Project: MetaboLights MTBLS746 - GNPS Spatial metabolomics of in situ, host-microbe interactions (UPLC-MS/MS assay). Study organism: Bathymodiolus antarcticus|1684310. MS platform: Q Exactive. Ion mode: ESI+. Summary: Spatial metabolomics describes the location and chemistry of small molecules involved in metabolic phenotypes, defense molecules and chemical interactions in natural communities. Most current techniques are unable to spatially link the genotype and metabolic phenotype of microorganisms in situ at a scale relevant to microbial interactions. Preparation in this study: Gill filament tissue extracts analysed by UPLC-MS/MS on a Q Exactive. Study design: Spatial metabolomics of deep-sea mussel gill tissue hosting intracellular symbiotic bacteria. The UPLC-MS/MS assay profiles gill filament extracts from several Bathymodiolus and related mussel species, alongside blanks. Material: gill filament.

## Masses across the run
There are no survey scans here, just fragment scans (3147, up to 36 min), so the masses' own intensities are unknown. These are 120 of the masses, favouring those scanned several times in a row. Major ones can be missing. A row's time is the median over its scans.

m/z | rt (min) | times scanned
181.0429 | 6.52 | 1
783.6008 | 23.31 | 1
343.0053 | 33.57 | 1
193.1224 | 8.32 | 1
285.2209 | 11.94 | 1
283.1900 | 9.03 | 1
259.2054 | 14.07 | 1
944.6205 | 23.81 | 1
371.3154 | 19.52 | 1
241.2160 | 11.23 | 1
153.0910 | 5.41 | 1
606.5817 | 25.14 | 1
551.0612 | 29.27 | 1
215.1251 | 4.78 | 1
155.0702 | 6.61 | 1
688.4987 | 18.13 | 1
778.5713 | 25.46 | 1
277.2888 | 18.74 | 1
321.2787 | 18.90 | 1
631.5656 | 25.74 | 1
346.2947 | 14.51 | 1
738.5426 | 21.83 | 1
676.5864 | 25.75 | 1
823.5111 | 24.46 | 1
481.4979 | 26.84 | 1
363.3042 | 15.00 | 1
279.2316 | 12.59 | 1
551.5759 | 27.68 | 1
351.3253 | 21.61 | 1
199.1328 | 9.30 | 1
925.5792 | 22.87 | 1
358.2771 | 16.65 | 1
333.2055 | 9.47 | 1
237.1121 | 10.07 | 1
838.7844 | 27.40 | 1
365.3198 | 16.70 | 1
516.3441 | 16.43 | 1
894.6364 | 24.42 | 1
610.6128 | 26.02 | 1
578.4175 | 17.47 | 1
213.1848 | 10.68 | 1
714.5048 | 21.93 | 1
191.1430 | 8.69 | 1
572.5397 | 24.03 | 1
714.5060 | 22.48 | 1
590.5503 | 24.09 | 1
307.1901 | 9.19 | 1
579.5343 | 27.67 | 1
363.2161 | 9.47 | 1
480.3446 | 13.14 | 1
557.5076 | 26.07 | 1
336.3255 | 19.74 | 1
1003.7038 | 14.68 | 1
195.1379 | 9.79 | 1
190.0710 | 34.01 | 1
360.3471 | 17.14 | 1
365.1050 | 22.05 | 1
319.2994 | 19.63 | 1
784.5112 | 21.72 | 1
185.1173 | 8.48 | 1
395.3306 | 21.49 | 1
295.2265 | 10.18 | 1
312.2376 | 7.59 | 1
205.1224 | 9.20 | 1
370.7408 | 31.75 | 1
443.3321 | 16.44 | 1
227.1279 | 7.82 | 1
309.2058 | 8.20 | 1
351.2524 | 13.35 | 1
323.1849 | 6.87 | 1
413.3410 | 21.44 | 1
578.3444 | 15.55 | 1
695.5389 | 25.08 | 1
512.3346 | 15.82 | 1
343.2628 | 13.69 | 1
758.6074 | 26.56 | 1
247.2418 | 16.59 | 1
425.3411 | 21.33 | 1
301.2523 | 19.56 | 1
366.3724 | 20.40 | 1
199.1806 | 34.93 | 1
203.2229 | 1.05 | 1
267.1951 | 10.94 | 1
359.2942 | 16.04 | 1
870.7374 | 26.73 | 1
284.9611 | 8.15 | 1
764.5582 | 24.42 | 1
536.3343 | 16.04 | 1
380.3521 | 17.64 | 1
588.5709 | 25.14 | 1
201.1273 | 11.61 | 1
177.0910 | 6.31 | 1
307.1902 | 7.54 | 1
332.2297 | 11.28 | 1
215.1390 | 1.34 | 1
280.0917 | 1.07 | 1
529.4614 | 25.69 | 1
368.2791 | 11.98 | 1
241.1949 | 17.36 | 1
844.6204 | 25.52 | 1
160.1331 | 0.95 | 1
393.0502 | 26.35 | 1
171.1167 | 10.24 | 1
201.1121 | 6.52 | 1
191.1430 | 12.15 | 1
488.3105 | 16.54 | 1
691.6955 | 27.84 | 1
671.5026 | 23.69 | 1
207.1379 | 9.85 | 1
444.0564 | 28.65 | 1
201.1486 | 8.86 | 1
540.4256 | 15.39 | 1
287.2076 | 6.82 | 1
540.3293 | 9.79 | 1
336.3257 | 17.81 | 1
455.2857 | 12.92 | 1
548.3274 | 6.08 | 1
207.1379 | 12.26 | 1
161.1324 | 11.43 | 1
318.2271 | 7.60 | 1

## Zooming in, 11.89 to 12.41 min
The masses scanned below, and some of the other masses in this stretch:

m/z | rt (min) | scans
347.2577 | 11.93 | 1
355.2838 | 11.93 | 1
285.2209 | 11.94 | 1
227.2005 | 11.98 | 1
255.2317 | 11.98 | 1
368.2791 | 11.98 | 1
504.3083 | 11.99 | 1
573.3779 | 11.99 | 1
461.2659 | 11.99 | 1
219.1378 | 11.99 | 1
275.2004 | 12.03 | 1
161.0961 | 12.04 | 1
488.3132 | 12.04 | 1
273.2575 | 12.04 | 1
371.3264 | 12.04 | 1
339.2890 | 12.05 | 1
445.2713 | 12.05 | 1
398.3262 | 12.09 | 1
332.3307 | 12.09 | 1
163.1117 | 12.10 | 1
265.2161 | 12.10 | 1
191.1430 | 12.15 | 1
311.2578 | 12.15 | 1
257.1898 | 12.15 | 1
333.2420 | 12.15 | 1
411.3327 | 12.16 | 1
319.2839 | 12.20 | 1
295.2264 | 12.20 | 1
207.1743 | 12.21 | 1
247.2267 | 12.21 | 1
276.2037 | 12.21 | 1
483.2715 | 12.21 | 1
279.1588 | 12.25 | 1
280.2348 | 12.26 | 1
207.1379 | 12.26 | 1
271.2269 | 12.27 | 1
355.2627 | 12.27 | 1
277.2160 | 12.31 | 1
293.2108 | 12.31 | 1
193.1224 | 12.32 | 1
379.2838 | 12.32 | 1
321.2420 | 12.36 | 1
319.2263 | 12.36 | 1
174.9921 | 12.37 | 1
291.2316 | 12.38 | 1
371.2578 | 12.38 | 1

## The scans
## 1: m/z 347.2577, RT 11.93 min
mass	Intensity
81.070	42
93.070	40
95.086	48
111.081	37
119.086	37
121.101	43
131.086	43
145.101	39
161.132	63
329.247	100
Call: Composition C22H35O3+; not identified further.
Peak formulas, by exact mass: m/z 161.132 C12H17+; m/z 145.101 C11H13+; m/z 131.086 C10H11+; m/z 119.086 C9H11+; m/z 111.081 C7H11O+; m/z 95.086 C7H11+; m/z 93.070 C7H9+; m/z 81.070 C6H9+

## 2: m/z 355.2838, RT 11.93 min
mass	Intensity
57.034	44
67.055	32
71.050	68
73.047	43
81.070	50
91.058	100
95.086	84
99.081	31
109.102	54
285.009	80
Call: Ion C21H39O4+, likely [M+H]+ of C21H38O4; structure open.
Peak formulas, by exact mass: m/z 109.102 C8H13+; m/z 99.081 C6H11O+; m/z 95.086 C7H11+; m/z 81.070 C6H9+; m/z 71.050 C4H7O+; m/z 67.055 C5H7+; m/z 57.034 C3H5O+

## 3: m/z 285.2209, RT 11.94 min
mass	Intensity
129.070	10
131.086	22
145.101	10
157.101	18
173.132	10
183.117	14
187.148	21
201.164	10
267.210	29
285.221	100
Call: Composition C20H29O+; not identified further.
Peak formulas, by exact mass: m/z 285.221 C20H29O+ precursor; m/z 267.210 C20H27+; m/z 201.164 C15H21+; m/z 187.148 C14H19+; m/z 183.117 C14H15+; m/z 173.132 C13H17+; m/z 157.101 C12H13+; m/z 145.101 C11H13+; m/z 131.086 C10H11+; m/z 129.070 C10H9+

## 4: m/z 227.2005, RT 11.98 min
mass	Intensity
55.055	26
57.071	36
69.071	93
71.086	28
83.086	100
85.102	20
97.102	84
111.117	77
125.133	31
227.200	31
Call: Ion C14H27O2+, likely [M+H]+ of C14H26O2; structure open.
Peak formulas, by exact mass: m/z 227.200 C14H27O2+ precursor; m/z 125.133 C9H17+; m/z 111.117 C8H15+; m/z 97.102 C7H13+; m/z 85.102 C6H13+; m/z 83.086 C6H11+; m/z 71.086 C5H11+; m/z 69.071 C5H9+; m/z 57.071 C4H9+; m/z 55.055 C4H7+

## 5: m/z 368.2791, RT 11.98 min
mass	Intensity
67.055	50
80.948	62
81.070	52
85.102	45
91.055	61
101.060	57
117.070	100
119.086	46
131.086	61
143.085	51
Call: Composition C21H38NO4+; not identified further.
Peak formulas, by exact mass: m/z 143.085 C11H11+; m/z 131.086 C10H11+; m/z 119.086 C9H11+; m/z 117.070 C9H9+; m/z 101.060 C5H9O2+; m/z 91.055 C7H7+; m/z 85.102 C6H13+; m/z 81.070 C6H9+; m/z 67.055 C5H7+

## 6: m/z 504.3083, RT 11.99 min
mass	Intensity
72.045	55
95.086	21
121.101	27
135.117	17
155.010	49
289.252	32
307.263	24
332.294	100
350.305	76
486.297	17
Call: Tentative composition C25H47NO7P+.
Peak formulas, by exact mass: m/z 289.252 C20H33O+; m/z 155.010 C3H8O5P+; m/z 135.117 C10H15+; m/z 95.086 C7H11+; m/z 72.045 C3H6NO+

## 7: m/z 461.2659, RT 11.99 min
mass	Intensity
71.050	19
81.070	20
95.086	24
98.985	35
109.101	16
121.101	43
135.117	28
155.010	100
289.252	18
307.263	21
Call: Tentative composition C23H42O7P+.
Peak formulas, by exact mass: m/z 307.263 C20H35O2+; m/z 155.010 C3H8O5P+; m/z 135.117 C10H15+; m/z 109.101 C8H13+; m/z 98.985 H4O4P+; m/z 95.086 C7H11+; m/z 81.070 C6H9+; m/z 71.050 C4H7O+
Ranked candidates for C23H41O7P [M+H]+: 0.32 CCCCCC=CCC=CCC=CCCCCC(=O)OCC(O)COP(=O)(O)OCC; 0.15 CCC=CCC=CCC=CCCCCCCCC(=O)OCC(O)COP(=O)(O)OCC; 0.53 not listed

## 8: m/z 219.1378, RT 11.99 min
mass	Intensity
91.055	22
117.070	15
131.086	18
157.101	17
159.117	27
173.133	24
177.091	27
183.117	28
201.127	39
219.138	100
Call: Composition C14H19O2+; not identified further.
Peak formulas, by exact mass: m/z 219.138 C14H19O2+ precursor; m/z 201.127 C14H17O+; m/z 183.117 C14H15+; m/z 177.091 C11H13O2+; m/z 173.133 C13H17+; m/z 159.117 C12H15+; m/z 157.101 C12H13+; m/z 131.086 C10H11+; m/z 117.070 C9H9+; m/z 91.055 C7H7+

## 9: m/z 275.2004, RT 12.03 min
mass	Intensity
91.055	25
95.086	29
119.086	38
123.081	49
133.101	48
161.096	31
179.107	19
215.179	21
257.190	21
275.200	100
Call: Composition C18H27O2+; not identified further.
Peak formulas, by exact mass: m/z 275.200 C18H27O2+ precursor; m/z 257.190 C18H25O+; m/z 215.179 C16H23+; m/z 179.107 C11H15O2+; m/z 161.096 C11H13O+; m/z 133.101 C10H13+; m/z 123.081 C8H11O+; m/z 119.086 C9H11+; m/z 95.086 C7H11+; m/z 91.055 C7H7+

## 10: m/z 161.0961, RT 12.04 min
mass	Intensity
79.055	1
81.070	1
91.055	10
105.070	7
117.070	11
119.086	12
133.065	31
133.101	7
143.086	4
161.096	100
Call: Composition C11H13O+; not identified further.
Peak formulas, by exact mass: m/z 161.096 C11H13O+ precursor; m/z 143.086 C11H11+; m/z 133.101 C10H13+; m/z 133.065 C9H9O+; m/z 119.086 C9H11+; m/z 117.070 C9H9+; m/z 105.070 C8H9+; m/z 91.055 C7H7+

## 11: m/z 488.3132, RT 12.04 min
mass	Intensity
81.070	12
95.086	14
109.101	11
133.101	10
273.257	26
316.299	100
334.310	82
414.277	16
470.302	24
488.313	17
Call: Low-mass fragments fit 133.101 C10H13+, 109.101 C8H13+, 95.086 C7H11+, 81.070 C6H9+. Formula: undetermined. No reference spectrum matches.

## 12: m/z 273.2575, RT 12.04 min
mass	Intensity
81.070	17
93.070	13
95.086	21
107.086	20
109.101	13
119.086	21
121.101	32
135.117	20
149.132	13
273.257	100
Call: Composition C20H33+; not identified further.
Peak formulas, by exact mass: m/z 273.257 C20H33+ precursor; m/z 149.132 C11H17+; m/z 135.117 C10H15+; m/z 119.086 C9H11+; m/z 109.101 C8H13+; m/z 107.086 C8H11+; m/z 95.086 C7H11+; m/z 93.070 C7H9+; m/z 81.070 C6H9+

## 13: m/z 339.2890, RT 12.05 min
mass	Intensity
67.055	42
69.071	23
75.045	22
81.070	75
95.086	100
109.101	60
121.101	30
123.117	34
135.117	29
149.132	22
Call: Composition C21H39O3+; not identified further. Likely class: Glycerolipids.
Peak formulas, by exact mass: m/z 149.132 C11H17+; m/z 135.117 C10H15+; m/z 123.117 C9H15+; m/z 109.101 C8H13+; m/z 95.086 C7H11+; m/z 81.070 C6H9+; m/z 75.045 C3H7O2+; m/z 69.071 C5H9+; m/z 67.055 C5H7+

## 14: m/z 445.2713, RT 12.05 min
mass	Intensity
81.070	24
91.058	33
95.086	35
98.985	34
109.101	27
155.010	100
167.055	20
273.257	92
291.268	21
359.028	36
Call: Low-mass fragments fit 109.101 C8H13+, 95.086 C7H11+, 81.070 C6H9+. Formula: undetermined. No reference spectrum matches.

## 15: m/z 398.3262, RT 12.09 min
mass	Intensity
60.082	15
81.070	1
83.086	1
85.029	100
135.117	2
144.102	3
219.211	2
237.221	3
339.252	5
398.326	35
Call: Composition C23H44NO4+; not identified further.
Peak formulas, by exact mass: m/z 398.326 C23H44NO4+ precursor; m/z 85.029 C4H5O2+; m/z 60.082 C3H10N+

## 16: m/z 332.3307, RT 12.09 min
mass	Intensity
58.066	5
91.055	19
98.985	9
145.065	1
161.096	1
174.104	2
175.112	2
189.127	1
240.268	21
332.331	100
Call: Low-mass fragments fit 91.055 C7H7+. Formula: undetermined. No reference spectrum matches.

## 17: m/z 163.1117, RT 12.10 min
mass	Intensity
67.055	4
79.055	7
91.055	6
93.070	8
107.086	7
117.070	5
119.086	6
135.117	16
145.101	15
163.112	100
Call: Composition C11H15O+; not identified further.
Peak formulas, by exact mass: m/z 163.112 C11H15O+ precursor; m/z 145.101 C11H13+; m/z 135.117 C10H15+; m/z 119.086 C9H11+; m/z 117.070 C9H9+; m/z 107.086 C8H11+; m/z 93.070 C7H9+; m/z 91.055 C7H7+; m/z 79.055 C6H7+; m/z 67.055 C5H7+

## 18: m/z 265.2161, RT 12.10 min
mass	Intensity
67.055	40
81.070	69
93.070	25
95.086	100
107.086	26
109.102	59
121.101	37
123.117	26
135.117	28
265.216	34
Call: Composition C17H29O2+; not identified further.
Peak formulas, by exact mass: m/z 265.216 C17H29O2+ precursor; m/z 135.117 C10H15+; m/z 123.117 C9H15+; m/z 109.102 C8H13+; m/z 107.086 C8H11+; m/z 95.086 C7H11+; m/z 93.070 C7H9+; m/z 81.070 C6H9+; m/z 67.055 C5H7+

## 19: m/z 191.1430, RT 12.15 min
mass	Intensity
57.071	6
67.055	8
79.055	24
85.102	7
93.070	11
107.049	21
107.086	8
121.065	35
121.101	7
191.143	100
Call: Composition C13H19O+; not identified further.
Peak formulas, by exact mass: m/z 191.143 C13H19O+ precursor; m/z 121.065 C8H9O+; m/z 107.086 C8H11+; m/z 107.049 C7H7O+; m/z 93.070 C7H9+; m/z 85.102 C6H13+; m/z 79.055 C6H7+; m/z 67.055 C5H7+; m/z 57.071 C4H9+

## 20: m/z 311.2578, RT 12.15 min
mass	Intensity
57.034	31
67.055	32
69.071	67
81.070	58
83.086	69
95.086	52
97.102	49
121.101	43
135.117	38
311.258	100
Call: Composition C19H35O3+; not identified further.
Peak formulas, by exact mass: m/z 311.258 C19H35O3+ precursor; m/z 135.117 C10H15+; m/z 97.102 C7H13+; m/z 95.086 C7H11+; m/z 83.086 C6H11+; m/z 81.070 C6H9+; m/z 69.071 C5H9+; m/z 67.055 C5H7+; m/z 57.034 C3H5O+

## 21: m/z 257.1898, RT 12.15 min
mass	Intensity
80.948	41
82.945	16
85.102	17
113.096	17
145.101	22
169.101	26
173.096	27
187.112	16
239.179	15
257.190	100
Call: Composition C18H25O+; not identified further.
Peak formulas, by exact mass: m/z 257.190 C18H25O+ precursor; m/z 239.179 C18H23+; m/z 187.112 C13H15O+; m/z 173.096 C12H13O+; m/z 169.101 C13H13+; m/z 145.101 C11H13+; m/z 113.096 C7H13O+; m/z 85.102 C6H13+

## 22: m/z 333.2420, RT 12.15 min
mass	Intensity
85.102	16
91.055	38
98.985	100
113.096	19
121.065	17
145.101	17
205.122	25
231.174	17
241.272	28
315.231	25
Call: Composition C21H33O3+; not identified further.
Peak formulas, by exact mass: m/z 231.174 C16H23O+; m/z 205.122 C13H17O2+; m/z 145.101 C11H13+; m/z 121.065 C8H9O+; m/z 113.096 C7H13O+; m/z 91.055 C7H7+; m/z 85.102 C6H13+
Ranked candidates for C21H34O4 [M+H-H2O]+: 0.18 CCCCCCC(=O)C=CC1CCC(O)C1CC=CCCCC(=O)O; 0.82 not listed

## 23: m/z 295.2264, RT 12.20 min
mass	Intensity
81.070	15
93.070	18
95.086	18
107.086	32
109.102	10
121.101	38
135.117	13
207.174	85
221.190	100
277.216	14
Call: Composition C18H31O3+; not identified further.
Peak formulas, by exact mass: m/z 277.216 C18H29O2+; m/z 221.190 C15H25O+; m/z 207.174 C14H23O+; m/z 135.117 C10H15+; m/z 109.102 C8H13+; m/z 107.086 C8H11+; m/z 95.086 C7H11+; m/z 93.070 C7H9+; m/z 81.070 C6H9+

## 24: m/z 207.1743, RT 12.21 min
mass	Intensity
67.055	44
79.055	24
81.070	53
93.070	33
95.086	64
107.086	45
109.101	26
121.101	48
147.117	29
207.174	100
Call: Composition C14H23O+; not identified further.
Peak formulas, by exact mass: m/z 207.174 C14H23O+ precursor; m/z 147.117 C11H15+; m/z 109.101 C8H13+; m/z 107.086 C8H11+; m/z 95.086 C7H11+; m/z 93.070 C7H9+; m/z 81.070 C6H9+; m/z 79.055 C6H7+; m/z 67.055 C5H7+

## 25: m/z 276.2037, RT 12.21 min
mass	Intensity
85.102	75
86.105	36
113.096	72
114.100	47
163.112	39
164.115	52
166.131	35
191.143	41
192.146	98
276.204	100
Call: Composition C18H27O2+; not identified further. The selected precursor is its M+1 isotope peak.

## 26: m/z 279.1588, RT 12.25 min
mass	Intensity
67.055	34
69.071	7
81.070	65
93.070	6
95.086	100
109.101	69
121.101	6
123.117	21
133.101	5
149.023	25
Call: Ion C16H23O4+, likely [M+H]+ of C16H22O4; structure open.
Peak formulas, by exact mass: m/z 149.023 C8H5O3+; m/z 133.101 C10H13+; m/z 123.117 C9H15+; m/z 109.101 C8H13+; m/z 95.086 C7H11+; m/z 93.070 C7H9+; m/z 81.070 C6H9+; m/z 69.071 C5H9+; m/z 67.055 C5H7+

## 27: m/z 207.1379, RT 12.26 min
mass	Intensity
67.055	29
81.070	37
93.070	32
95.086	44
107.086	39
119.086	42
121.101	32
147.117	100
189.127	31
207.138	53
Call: Tentative composition C13H19O2+. The call may need more than this one scan.
Peak formulas, by exact mass: m/z 207.138 C13H19O2+ precursor; m/z 189.127 C13H17O+; m/z 147.117 C11H15+; m/z 119.086 C9H11+; m/z 107.086 C8H11+; m/z 95.086 C7H11+; m/z 93.070 C7H9+; m/z 81.070 C6H9+; m/z 67.055 C5H7+

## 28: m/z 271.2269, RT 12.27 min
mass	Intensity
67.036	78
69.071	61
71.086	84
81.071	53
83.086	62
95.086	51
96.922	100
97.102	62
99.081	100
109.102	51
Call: Composition C16H31O3+; not identified further.
Peak formulas, by exact mass: m/z 109.102 C8H13+; m/z 99.081 C6H11O+; m/z 97.102 C7H13+; m/z 95.086 C7H11+; m/z 83.086 C6H11+; m/z 81.071 C6H9+; m/z 71.086 C5H11+; m/z 69.071 C5H9+
Ranked candidates for C16H30O3 [M+H]+: 0.23 9-Oxohexadecanoic acid, CCCCCCCC(=O)CCCCCCCC(=O)O; 0.05 10-keto palmitic acid, CCCCCCC(=O)CCCCCCCCC(=O)O; 0.72 not listed

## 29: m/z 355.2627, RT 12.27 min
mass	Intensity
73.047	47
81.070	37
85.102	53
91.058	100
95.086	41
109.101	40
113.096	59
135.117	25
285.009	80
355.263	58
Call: Tentative composition C24H35O2+.
Peak formulas, by exact mass: m/z 355.263 C24H35O2+ precursor; m/z 135.117 C10H15+; m/z 113.096 C7H13O+; m/z 109.101 C8H13+; m/z 95.086 C7H11+; m/z 85.102 C6H13+; m/z 81.070 C6H9+

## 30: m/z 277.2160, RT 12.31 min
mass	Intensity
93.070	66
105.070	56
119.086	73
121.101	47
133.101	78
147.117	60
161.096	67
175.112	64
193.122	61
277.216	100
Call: Composition C18H29O2+; not identified further.
Peak formulas, by exact mass: m/z 277.216 C18H29O2+ precursor; m/z 193.122 C12H17O2+; m/z 175.112 C12H15O+; m/z 161.096 C11H13O+; m/z 147.117 C11H15+; m/z 133.101 C10H13+; m/z 119.086 C9H11+; m/z 105.070 C8H9+; m/z 93.070 C7H9+

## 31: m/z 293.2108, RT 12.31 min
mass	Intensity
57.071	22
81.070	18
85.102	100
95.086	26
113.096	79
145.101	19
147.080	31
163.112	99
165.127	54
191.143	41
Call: Composition C18H29O3+; not identified further.
Peak formulas, by exact mass: m/z 191.143 C13H19O+; m/z 165.127 C11H17O+; m/z 163.112 C11H15O+; m/z 147.080 C10H11O+; m/z 145.101 C11H13+; m/z 113.096 C7H13O+; m/z 95.086 C7H11+; m/z 85.102 C6H13+; m/z 81.070 C6H9+; m/z 57.071 C4H9+

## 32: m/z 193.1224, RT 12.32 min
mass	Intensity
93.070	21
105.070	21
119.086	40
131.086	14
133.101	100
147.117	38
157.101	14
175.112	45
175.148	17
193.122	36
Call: Composition C12H17O2+; not identified further.
Peak formulas, by exact mass: m/z 193.122 C12H17O2+ precursor; m/z 175.112 C12H15O+; m/z 157.101 C12H13+; m/z 147.117 C11H15+; m/z 133.101 C10H13+; m/z 131.086 C10H11+; m/z 119.086 C9H11+; m/z 105.070 C8H9+; m/z 93.070 C7H9+

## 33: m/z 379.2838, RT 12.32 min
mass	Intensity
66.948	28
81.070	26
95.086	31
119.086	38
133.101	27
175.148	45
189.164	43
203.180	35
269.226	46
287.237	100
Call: Composition C23H39O4+; not identified further. Likely class: Glycerolipids.
Peak formulas, by exact mass: m/z 269.226 C20H29+; m/z 203.180 C15H23+; m/z 189.164 C14H21+; m/z 175.148 C13H19+; m/z 133.101 C10H13+; m/z 119.086 C9H11+; m/z 95.086 C7H11+; m/z 81.070 C6H9+

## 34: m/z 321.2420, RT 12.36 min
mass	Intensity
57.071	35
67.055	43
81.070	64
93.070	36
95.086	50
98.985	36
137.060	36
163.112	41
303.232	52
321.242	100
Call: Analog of FA 20:4; mass difference +15.9949, +O. Formula C20H32O3, [M+H]+. The formula is firmer than the structure.
Peak formulas, by exact mass: m/z 321.242 C20H33O3+ precursor; m/z 163.112 C11H15O+; m/z 95.086 C7H11+; m/z 93.070 C7H9+; m/z 81.070 C6H9+; m/z 67.055 C5H7+; m/z 57.071 C4H9+

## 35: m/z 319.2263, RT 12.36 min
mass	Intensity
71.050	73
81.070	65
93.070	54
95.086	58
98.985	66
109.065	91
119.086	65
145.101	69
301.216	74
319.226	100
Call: Composition C20H31O3+; not identified further.
Peak formulas, by exact mass: m/z 319.226 C20H31O3+ precursor; m/z 145.101 C11H13+; m/z 119.086 C9H11+; m/z 109.065 C7H9O+; m/z 95.086 C7H11+; m/z 93.070 C7H9+; m/z 81.070 C6H9+; m/z 71.050 C4H7O+

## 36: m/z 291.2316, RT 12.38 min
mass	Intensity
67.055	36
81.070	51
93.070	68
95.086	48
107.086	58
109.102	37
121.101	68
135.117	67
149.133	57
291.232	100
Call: Composition C19H31O2+; not identified further. Likely class: Fatty Acyls.
Peak formulas, by exact mass: m/z 291.232 C19H31O2+ precursor; m/z 149.133 C11H17+; m/z 135.117 C10H15+; m/z 109.102 C8H13+; m/z 107.086 C8H11+; m/z 95.086 C7H11+; m/z 93.070 C7H9+; m/z 81.070 C6H9+; m/z 67.055 C5H7+

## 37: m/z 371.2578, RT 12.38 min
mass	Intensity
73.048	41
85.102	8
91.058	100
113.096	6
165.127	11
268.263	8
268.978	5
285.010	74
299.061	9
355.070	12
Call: Likely siloxane background ion.

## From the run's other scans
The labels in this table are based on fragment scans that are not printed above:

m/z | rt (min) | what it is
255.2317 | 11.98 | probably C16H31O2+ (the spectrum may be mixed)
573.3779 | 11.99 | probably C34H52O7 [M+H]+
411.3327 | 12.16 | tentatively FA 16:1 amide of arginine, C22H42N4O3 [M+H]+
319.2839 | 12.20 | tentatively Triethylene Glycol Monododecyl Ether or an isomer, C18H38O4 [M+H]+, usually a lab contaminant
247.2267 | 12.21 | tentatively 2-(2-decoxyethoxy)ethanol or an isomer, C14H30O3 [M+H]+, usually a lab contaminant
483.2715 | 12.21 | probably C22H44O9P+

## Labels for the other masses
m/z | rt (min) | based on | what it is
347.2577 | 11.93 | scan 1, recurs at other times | C22H35O3+ (perhaps background, or a peak's tail)
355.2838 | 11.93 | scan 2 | probably C21H38O4 [M+H]+
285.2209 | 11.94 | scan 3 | C20H29O+
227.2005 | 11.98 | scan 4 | probably C14H26O2 [M+H]+
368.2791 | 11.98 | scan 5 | C21H38NO4+
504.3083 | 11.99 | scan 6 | tentatively C25H47NO7P+
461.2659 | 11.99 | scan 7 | tentatively C23H42O7P+
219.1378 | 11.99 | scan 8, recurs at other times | C14H19O2+ (perhaps background, or a peak's tail)
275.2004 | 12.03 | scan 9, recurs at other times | C18H27O2+ (perhaps background, or a peak's tail)
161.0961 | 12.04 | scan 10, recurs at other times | C11H13O+ (perhaps background, or a peak's tail)
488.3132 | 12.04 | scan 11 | not assigned
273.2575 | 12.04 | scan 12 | C20H33+
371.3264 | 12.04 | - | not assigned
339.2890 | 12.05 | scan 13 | C21H39O3+
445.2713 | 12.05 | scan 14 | not assigned
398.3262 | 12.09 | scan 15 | C23H44NO4+
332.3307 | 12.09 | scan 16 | not assigned
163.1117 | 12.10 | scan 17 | C11H15O+
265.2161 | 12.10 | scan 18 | C17H29O2+
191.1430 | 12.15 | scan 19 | C13H19O+
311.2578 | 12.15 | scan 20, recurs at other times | C19H35O3+ (perhaps background, or a peak's tail)
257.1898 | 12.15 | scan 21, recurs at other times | C18H25O+ (perhaps background, or a peak's tail)
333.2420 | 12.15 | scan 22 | C21H33O3+
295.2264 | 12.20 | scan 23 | C18H31O3+
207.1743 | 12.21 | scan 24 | C14H23O+
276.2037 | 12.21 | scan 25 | perhaps an isotope peak of C18H27O2+
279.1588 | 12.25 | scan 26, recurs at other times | probably C16H22O4 [M+H]+ (perhaps background, or a peak's tail)
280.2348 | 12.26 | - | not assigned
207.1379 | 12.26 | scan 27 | tentatively C13H19O2+
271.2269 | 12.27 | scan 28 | C16H31O3+
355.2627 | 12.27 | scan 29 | tentatively C24H35O2+
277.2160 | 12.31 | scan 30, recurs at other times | C18H29O2+ (perhaps background, or a peak's tail)
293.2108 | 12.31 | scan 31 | C18H29O3+
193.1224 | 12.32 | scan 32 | C12H17O2+
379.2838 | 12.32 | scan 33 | C23H39O4+
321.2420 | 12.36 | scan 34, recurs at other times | probably C20H32O3 [M+H]+ (perhaps background, or a peak's tail)
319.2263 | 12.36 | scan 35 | C20H31O3+
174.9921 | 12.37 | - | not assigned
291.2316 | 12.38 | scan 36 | C19H31O2+
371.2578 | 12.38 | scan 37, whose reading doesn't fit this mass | not assigned